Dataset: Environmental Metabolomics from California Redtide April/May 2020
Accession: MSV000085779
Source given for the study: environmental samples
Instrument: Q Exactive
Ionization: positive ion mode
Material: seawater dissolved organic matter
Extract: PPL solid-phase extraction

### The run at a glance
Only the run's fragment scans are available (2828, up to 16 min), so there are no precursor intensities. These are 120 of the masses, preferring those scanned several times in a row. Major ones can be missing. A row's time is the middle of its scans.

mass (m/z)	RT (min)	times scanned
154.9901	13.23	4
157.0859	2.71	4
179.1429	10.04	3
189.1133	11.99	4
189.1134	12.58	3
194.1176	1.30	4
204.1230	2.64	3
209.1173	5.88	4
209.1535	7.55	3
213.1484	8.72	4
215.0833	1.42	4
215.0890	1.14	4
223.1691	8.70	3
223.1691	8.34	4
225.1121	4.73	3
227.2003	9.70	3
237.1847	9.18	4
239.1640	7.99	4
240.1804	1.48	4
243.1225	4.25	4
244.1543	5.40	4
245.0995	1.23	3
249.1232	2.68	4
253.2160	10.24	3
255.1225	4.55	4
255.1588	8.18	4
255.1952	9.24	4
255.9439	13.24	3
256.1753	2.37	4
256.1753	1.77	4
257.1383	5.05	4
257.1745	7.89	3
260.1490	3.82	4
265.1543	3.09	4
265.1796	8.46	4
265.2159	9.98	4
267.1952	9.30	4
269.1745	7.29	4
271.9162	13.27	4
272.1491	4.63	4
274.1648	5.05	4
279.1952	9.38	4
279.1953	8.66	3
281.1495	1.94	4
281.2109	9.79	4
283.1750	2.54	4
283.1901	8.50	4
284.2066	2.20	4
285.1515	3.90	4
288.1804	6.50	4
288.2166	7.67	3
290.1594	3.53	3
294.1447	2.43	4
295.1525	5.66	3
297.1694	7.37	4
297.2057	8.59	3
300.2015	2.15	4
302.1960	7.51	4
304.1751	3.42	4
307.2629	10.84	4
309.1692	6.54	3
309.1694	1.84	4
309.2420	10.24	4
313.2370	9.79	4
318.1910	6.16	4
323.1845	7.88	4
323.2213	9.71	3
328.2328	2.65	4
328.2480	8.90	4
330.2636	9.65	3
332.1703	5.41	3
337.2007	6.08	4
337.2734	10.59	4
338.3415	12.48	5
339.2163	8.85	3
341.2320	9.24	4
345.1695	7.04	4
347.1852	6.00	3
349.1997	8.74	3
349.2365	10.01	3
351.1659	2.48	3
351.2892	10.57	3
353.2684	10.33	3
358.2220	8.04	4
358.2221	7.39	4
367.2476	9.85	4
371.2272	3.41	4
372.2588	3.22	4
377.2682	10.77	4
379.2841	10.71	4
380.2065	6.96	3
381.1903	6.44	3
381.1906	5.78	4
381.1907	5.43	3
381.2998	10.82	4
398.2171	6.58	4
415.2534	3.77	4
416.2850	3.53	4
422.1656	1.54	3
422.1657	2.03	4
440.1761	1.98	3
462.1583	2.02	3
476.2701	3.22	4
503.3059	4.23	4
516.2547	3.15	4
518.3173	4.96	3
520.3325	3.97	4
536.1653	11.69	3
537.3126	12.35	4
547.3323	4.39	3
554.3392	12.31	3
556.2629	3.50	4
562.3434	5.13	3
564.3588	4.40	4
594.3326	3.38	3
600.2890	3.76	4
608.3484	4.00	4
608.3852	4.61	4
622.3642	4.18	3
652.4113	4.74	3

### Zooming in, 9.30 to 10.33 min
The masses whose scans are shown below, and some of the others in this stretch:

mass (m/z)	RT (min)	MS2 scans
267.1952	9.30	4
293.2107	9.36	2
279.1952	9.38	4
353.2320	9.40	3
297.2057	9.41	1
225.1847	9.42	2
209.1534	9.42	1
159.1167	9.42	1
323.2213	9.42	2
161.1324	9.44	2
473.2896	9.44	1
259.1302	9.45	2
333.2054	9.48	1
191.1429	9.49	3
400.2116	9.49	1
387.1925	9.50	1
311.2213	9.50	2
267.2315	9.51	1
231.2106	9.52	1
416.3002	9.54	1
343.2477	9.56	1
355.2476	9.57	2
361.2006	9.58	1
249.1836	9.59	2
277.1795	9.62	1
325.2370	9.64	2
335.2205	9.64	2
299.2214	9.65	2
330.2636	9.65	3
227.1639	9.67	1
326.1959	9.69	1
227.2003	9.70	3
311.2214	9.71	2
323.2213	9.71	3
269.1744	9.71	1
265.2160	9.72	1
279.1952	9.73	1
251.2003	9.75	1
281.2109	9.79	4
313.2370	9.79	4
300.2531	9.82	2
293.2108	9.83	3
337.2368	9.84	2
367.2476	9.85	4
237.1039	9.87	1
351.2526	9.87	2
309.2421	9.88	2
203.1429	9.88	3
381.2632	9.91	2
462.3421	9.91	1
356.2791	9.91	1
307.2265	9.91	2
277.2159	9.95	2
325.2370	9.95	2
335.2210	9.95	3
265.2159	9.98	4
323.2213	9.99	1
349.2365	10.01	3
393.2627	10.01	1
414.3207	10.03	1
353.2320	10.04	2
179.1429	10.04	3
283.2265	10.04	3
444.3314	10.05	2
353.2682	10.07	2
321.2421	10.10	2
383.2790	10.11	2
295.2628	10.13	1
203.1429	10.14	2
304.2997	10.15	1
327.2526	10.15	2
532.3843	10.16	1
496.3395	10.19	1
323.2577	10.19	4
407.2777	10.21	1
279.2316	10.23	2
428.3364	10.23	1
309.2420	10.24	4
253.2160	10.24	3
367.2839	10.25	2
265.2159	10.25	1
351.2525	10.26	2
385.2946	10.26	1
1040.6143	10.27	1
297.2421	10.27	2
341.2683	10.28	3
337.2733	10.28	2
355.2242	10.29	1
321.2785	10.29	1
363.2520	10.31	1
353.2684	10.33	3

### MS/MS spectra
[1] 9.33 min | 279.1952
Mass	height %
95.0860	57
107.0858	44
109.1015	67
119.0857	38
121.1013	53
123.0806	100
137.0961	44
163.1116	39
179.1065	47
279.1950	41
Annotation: Fragments: 179.1065 C11H15O2+, 109.1015 C8H13+, 107.0858 C8H11+, 95.0860 C7H11+. Composition C17H27O3+; not identified further. Confidence 1.00.

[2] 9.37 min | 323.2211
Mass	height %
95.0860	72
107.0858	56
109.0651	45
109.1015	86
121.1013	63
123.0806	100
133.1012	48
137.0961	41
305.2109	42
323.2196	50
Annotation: Assigned ions: 109.1015 C8H13+, 109.0651 C7H9O+, 107.0858 C8H11+, 95.0860 C7H11+. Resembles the [M+H]+ spectrum of 6-Oxocativic acid (CC1=CC(=O)C2C(C)(C)CCCC2(C)C1CCC(C)CC(=O)O, m/z 321.2424); the precursor differs by +O -CH2. Ion C19H31O4+, neutral C19H30O4. Treat the relationship as a lead only.

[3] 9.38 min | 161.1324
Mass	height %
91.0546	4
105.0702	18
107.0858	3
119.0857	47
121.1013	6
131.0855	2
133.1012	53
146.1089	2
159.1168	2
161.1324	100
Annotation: Fragments: 119.0857 C9H11+, 107.0858 C8H11+, 105.0702 C8H9+, 91.0546 C7H7+. Composition C12H17+; not identified further. Confidence 1.00.

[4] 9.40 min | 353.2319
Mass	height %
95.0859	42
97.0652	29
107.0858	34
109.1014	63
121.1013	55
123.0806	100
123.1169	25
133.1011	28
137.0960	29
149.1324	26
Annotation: Fragments: 109.1014 C8H13+, 107.0858 C8H11+, 95.0859 C7H11+. C20H33O5+; most likely C20H32O5 as [M+H]+. No structure assigned. Confidence 0.75.

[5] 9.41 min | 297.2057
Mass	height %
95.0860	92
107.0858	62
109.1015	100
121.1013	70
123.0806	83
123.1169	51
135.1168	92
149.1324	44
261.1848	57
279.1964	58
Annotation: Fragment formulas: 279.1964 C17H27O3+, 261.1848 C17H25O2+, 149.1324 C11H17+, 109.1015 C8H13+, 107.0858 C8H11+, 95.0860 C7H11+. Composition C17H29O4+; not identified further. Confidence 0.97.

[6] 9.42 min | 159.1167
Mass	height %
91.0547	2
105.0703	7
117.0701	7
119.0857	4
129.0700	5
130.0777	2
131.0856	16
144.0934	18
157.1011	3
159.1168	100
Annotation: Peaks explained: 131.0856 C10H11+, 117.0701 C9H9+, 105.0703 C8H9+. Composition C12H15+; not identified further. Confidence 1.00.

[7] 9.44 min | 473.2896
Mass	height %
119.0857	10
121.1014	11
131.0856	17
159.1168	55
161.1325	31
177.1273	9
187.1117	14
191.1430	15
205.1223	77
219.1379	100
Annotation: Assigned ions: 219.1379 C14H19O2+, 205.1223 C13H17O2+. Composition C28H41O6+; not identified further. Confidence 0.96.

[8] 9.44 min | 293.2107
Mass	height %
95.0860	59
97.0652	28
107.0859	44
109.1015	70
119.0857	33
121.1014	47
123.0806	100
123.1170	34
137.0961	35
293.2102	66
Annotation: Fragments: 119.0857 C9H11+, 109.1015 C8H13+, 107.0859 C8H11+, 97.0652 C6H9O+, 95.0860 C7H11+. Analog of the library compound (CC1=C(CCC(C)CC(=O)O)C2(C)CCCC(C)(C)C2C(=O)C1); mass difference -28.0313, -C2H4. Likely C18H28O3, observed as [M+H]+. Treat the relationship as a lead only.

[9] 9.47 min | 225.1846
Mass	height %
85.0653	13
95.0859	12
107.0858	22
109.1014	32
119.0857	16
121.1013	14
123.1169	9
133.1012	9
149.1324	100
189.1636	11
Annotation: Assigned ions: 149.1324 C11H17+, 109.1014 C8H13+. C14H25O2+; most likely C14H24O2 as [M+H]+. No structure assigned. Confidence 0.74.

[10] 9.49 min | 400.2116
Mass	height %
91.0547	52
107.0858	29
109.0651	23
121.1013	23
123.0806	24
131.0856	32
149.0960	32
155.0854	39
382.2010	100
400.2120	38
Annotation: Fragment formulas: 382.2010 C23H28NO4+, 91.0547 C7H7+. Composition C23H30NO5+; not identified further. Confidence 0.99.

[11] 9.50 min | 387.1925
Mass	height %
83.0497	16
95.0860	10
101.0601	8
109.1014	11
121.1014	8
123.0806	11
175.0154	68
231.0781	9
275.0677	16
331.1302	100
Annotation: Mass differences fit C4H8 to 331.1302. Tentative composition C21H27N2O5+. Confidence 0.75.

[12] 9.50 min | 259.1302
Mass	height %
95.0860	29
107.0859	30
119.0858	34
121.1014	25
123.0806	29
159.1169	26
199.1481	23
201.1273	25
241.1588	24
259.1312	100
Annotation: C14H20NaO3+; most likely C14H20O3 as [M+Na]+. No structure assigned. This ion alone may not settle the call. Confidence 0.74.

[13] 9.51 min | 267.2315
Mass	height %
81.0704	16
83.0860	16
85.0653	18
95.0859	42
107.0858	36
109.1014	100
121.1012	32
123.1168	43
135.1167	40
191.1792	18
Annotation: Fragments: 109.1014 C8H13+, 107.0858 C8H11+, 95.0859 C7H11+. C17H31O2+; most likely C17H30O2 as [M+H]+. No structure assigned. Confidence 0.80.

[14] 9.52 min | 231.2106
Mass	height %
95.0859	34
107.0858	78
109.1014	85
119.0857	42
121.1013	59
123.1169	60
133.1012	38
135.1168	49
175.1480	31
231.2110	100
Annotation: Elutes with scan 13, and the two masses fit one molecule, C17H30O2, as [M+H]+ there and [M+H-2H2O]+ here. The ion is then C17H27+.

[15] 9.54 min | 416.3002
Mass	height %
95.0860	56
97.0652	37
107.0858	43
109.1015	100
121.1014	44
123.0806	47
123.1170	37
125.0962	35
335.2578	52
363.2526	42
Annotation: C22H42NO6+; most likely C22H38O6 as [M+NH4]+. No structure assigned. Confidence 0.90.

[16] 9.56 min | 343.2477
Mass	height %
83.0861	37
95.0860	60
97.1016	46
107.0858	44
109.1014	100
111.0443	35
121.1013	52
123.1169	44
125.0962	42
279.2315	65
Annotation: Mass differences fit CH2O2 + H2O to 279.2315. C19H35O5+; most likely C19H34O5 as [M+H]+. No structure assigned. Confidence 0.87.
Candidates for C19H34O5 [M+H]+, with the chance of each: 2,2,14,14-tetramethyl-8-oxopentadecanedioic acid, CC(C)(CCCCCC(=O)CCCCCC(C)(C)C(=O)O)C(=O)O, p=0.14 | not listed, p=0.86

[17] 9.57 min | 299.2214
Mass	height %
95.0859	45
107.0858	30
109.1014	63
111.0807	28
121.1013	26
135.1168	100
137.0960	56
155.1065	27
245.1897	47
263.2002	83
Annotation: Mass differences fit 2 H2O to 263.2002, 3 H2O to 245.1897. Assigned product ions: 245.1897 C17H25O+, 155.1065 C9H15O2+, 111.0807 C7H11O+, 109.1014 C8H13+, 107.0858 C8H11+, 95.0859 C7H11+. Composition C17H31O4+; not identified further. Confidence 1.00.

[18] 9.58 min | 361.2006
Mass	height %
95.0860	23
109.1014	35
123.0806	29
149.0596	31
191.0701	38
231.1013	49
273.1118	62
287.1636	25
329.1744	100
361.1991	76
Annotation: Mass differences fit CH4O to 329.1744. Low-mass fragments fit 109.1014 C8H13+, 95.0860 C7H11+. No confident formula. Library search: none.

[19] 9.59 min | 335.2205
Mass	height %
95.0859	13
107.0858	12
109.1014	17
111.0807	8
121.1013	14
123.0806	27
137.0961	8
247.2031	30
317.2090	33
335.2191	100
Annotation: Peaks explained: 317.2090 C18H30NaO3+, 247.2031 C15H28NaO+, 109.1014 C8H13+. C18H32NaO4+; most likely C18H32O4 as [M+Na]+. No structure assigned. Confidence 0.79.

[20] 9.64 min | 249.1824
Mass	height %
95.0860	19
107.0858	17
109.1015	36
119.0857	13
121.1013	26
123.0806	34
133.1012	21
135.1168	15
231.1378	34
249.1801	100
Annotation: Low-mass fragments fit 109.1015 C8H13+, 95.0860 C7H11+. No confident formula. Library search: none.

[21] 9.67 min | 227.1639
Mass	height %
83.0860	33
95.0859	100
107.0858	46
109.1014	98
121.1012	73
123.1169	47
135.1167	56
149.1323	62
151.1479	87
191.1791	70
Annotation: Fragment formulas: 109.1014 C8H13+, 95.0859 C7H11+. C13H23O3+; most likely C13H22O3 as [M+H]+. No structure assigned. Confidence 0.83.

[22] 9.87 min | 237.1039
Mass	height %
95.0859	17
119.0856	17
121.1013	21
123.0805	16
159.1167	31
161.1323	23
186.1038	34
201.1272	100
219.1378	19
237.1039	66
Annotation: Mass differences fit HCl to 201.1272. Assigned product ions: 201.1272 C14H17O+, 161.1323 C12H17+, 159.1167 C12H15+, 119.0856 C9H11+. Tentative composition C14H18ClO+. Confidence 0.65.

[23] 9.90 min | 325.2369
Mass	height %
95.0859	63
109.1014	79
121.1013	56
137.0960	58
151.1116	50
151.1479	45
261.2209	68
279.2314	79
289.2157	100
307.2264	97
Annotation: Mass differences fit H2O to 307.2264, 2 H2O to 289.2157, CH2O2 to 279.2314, CH2O2 + H2O to 261.2209. Fragment formulas: 151.1479 C11H19+, 151.1116 C10H15O+, 109.1014 C8H13+, 95.0859 C7H11+. Composition C19H33O4+; not identified further. Confidence 0.98.

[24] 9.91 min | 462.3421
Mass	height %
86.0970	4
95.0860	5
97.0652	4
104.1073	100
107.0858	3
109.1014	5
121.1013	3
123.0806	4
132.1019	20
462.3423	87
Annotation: Fragment formulas: 132.1019 C6H14NO2+, 109.1014 C8H13+, 104.1073 C5H14NO+. [M+H]+ of C24H47NO7; a weak lead is LDGCC 14:0, CCCCCCCCCCCCCC(=O)OCC(O)COC(OCC[N+](C)(C)C)C(=O)[O-] or something close to it. Confidence 0.65.
Candidates for C24H47NO7 [M+H]+, with the chance of each: LDGCC 14:0, CCCCCCCCCCCCCC(=O)OCC(O)COC(OCC[N+](C)(C)C)C(=O)[O-], p=0.43 | not listed, p=0.57

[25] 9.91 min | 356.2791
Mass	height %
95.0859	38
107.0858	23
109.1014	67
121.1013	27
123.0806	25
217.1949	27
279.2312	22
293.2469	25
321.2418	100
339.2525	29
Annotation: Mass differences fit NH3 to 339.2525, H2O + NH3 to 321.2418. Assigned product ions: 109.1014 C8H13+, 107.0858 C8H11+, 95.0859 C7H11+. C20H38NO4+; most likely C20H34O4 as [M+NH4]+. No structure assigned. Confidence 0.97.

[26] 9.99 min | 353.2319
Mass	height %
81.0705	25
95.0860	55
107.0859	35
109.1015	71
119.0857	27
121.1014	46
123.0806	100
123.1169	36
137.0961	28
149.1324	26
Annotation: Peaks explained: 109.1015 C8H13+, 95.0860 C7H11+. C20H33O5+; most likely C20H32O5 as [M+H]+. No structure assigned. Confidence 0.74.

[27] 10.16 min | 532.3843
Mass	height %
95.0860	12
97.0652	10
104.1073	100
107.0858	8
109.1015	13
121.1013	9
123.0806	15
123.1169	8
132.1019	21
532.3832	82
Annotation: Candidate ion formulas, none certain: C28H54NO8+ 0.84. If C28H54NO8+: assigned ions: 109.1015 C8H13+, 97.0652 C6H9O+, 95.0860 C7H11+. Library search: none.

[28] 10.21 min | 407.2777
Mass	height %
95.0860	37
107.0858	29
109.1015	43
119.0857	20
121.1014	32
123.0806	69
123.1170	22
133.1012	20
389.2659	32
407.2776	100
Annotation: Tentative composition C22H40NaO5+. This ion alone may not settle the call. Confidence 0.83.

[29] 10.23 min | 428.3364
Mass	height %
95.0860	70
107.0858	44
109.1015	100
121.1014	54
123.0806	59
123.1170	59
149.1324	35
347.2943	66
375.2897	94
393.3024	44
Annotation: Peaks explained: 375.2897 C24H39O3+, 109.1015 C8H13+. Composition C24H46NO5+; not identified further. Confidence 0.99.

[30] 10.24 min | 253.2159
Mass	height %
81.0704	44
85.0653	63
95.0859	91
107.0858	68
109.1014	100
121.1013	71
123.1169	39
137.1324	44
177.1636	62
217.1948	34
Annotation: Assigned ions: 109.1014 C8H13+, 107.0858 C8H11+, 95.0859 C7H11+, 85.0653 C5H9O+. Composition C16H29O2+; not identified further. Confidence 0.98.

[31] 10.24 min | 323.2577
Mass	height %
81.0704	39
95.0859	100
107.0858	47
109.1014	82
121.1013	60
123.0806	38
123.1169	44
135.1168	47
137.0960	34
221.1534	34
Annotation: Assigned ions: 221.1534 C14H21O2+, 109.1014 C8H13+, 107.0858 C8H11+, 95.0859 C7H11+, 81.0704 C6H9+. Composition C20H35O3+; not identified further. Confidence 1.00.

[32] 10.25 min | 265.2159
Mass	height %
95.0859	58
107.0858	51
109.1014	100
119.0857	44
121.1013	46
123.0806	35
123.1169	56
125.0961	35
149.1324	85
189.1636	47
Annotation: Assigned product ions: 149.1324 C11H17+, 109.1014 C8H13+, 107.0858 C8H11+, 95.0859 C7H11+. Composition C17H29O2+; not identified further. Confidence 0.99.

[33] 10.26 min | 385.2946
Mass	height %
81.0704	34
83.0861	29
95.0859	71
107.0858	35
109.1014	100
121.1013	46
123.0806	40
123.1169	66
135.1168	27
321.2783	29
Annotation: Fragment formulas: 109.1014 C8H13+, 107.0858 C8H11+, 95.0859 C7H11+. C22H41O5+; most likely C22H40O5 as [M+H]+. No structure assigned. Confidence 0.87.

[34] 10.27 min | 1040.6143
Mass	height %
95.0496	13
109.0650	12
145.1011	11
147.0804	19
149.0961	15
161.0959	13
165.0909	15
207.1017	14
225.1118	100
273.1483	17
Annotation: Assigned product ions: 273.1483 C17H21O3+, 225.1118 C12H17O4+, 207.1017 C12H15O3+, 165.0909 C10H13O2+, 161.0959 C11H13O+, 147.0804 C10H11O+. C54H90NO18+; most likely C54H86O18 as [M+NH4]+. No structure assigned. Confidence 0.94.

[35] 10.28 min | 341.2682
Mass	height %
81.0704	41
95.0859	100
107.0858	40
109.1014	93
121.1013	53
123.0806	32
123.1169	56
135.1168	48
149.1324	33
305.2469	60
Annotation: Assigned ions: 109.1014 C8H13+, 95.0859 C7H11+, 81.0704 C6H9+. Composition C20H37O4+; not identified further. Confidence 1.00.

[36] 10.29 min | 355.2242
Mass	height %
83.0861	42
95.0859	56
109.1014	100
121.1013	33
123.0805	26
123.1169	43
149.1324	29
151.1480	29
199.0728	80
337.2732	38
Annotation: Fragment formulas: 199.0728 C6H16O5P+, 109.1014 C8H13+, 95.0859 C7H11+, 83.0861 C6H11+. C16H36O6P+; most likely C16H35O6P as [M+H]+. No structure assigned. Confidence 0.78.
Candidates for C16H35O6P [M+H]+, with the chance of each: CCCCOCCOP(=O)(OCCCC)OCCOCCCC (in silico), p=0.21 | not listed, p=0.79

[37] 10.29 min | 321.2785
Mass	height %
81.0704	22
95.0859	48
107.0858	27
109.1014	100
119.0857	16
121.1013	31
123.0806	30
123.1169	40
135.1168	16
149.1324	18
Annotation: Assigned ions: 149.1324 C11H17+, 119.0857 C9H11+, 109.1014 C8H13+, 107.0858 C8H11+, 95.0859 C7H11+, 81.0704 C6H9+. Composition C21H37O2+; not identified further. Confidence 0.99.

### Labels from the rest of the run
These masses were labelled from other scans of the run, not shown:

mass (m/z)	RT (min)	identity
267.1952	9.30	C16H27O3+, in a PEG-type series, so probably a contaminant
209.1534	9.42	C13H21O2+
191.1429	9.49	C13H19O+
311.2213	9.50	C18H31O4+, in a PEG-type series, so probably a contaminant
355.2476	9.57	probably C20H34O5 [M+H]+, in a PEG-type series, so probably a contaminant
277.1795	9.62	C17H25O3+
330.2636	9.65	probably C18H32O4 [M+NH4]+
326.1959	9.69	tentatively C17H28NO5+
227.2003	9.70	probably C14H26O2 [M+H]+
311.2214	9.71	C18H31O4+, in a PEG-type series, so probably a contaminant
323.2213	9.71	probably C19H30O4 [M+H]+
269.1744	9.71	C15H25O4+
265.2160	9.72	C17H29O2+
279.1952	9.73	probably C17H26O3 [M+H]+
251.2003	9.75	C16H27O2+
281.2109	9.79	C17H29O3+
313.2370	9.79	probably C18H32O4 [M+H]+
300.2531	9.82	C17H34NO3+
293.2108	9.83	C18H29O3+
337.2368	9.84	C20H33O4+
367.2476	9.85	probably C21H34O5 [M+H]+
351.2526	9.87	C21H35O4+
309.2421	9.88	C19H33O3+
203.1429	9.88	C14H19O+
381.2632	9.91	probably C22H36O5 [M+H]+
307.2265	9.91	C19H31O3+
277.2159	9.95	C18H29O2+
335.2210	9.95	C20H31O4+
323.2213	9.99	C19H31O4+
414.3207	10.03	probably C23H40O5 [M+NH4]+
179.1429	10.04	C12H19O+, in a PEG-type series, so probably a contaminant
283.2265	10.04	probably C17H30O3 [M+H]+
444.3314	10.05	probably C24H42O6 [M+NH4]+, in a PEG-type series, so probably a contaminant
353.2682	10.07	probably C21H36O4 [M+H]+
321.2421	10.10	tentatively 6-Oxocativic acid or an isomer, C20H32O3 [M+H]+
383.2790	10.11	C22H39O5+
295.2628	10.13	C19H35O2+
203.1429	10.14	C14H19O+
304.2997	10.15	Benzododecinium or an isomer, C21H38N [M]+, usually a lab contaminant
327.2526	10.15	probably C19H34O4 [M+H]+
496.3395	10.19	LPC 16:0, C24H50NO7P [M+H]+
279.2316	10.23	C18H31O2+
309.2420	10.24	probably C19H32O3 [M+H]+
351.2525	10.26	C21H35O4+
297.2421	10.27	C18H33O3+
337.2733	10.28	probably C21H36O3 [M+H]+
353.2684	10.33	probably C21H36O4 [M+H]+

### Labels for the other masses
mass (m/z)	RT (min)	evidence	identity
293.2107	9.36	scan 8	probably C18H28O3 [M+H]+
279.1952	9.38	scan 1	C17H27O3+
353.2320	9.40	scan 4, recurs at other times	probably C20H32O5 [M+H]+ (perhaps background, or a peak's tail)
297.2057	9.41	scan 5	C17H29O4+
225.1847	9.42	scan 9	probably C14H24O2 [M+H]+
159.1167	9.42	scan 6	C12H15+
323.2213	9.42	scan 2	probably C19H30O4 [M+H]+
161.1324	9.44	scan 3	C12H17+
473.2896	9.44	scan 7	C28H41O6+
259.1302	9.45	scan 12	probably C14H20O3 [M+Na]+
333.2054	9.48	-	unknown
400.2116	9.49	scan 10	C23H30NO5+
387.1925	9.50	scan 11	tentatively C21H27N2O5+
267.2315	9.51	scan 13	probably C17H30O2 [M+H]+
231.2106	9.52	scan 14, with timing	probably [M+H-2H2O]+ of the molecule that gives 267.2315 (C17H30O2)
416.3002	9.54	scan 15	probably C22H38O6 [M+NH4]+
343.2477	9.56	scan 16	probably C19H34O5 [M+H]+
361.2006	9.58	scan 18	unknown
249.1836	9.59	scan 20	unknown
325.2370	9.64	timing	probably [M+H-H2O]+ of the molecule that gives 343.2477 (C19H34O5)
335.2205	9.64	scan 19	probably C18H32O4 [M+Na]+
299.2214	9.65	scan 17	C17H31O4+
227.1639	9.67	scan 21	probably C13H22O3 [M+H]+
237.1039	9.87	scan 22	tentatively C14H18ClO+
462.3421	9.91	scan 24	tentatively LDGCC 14:0 or an isomer, C24H47NO7 [M+H]+
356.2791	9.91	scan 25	probably C20H34O4 [M+NH4]+, in a PEG-type series, so probably a contaminant
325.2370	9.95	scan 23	C19H33O4+
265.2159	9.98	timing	probably [M+H-H2O]+ of the molecule that gives 283.2265 (C17H30O3)
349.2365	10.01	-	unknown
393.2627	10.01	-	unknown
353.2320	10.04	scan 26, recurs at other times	probably C20H32O5 [M+H]+ (perhaps background, or a peak's tail)
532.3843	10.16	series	likely an ethoxylated polymer, in a series 44.026 Da apart in neutral mass
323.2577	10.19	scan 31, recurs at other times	C20H35O3+ (perhaps background, or a peak's tail)
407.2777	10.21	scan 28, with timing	probably [M+Na]+ of the molecule that gives 385.2946 (C22H40O5)
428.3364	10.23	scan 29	C24H46NO5+
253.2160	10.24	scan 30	C16H29O2+
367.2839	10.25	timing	probably [M+H-H2O]+ of the molecule that gives 385.2946 (C22H40O5)
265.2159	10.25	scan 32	C17H29O2+
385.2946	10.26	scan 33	probably C22H40O5 [M+H]+
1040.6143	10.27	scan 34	probably C54H86O18 [M+NH4]+
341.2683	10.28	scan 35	C20H37O4+
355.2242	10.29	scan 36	probably C16H35O6P [M+H]+
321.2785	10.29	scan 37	C21H37O2+
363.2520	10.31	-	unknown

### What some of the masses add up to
- At 9.51 min, 2 masses probably come from one molecule, C17H30O2: 267.2315 [M+H]+ and 231.2106 [M+H-2H2O]+.
- At 9.56 min, 2 masses probably come from one molecule, C19H34O5: 343.2477 [M+H]+ and 325.2370 [M+H-H2O]+.
- At 10.04 min, 2 masses probably come from one molecule, C17H30O3: 283.2265 [M+H]+ and 265.2159 [M+H-H2O]+.
- At 10.26 min, 3 masses probably come from one molecule, C22H40O5: 385.2946 [M+H]+, 407.2777 [M+Na]+ and 367.2839 [M+H-H2O]+.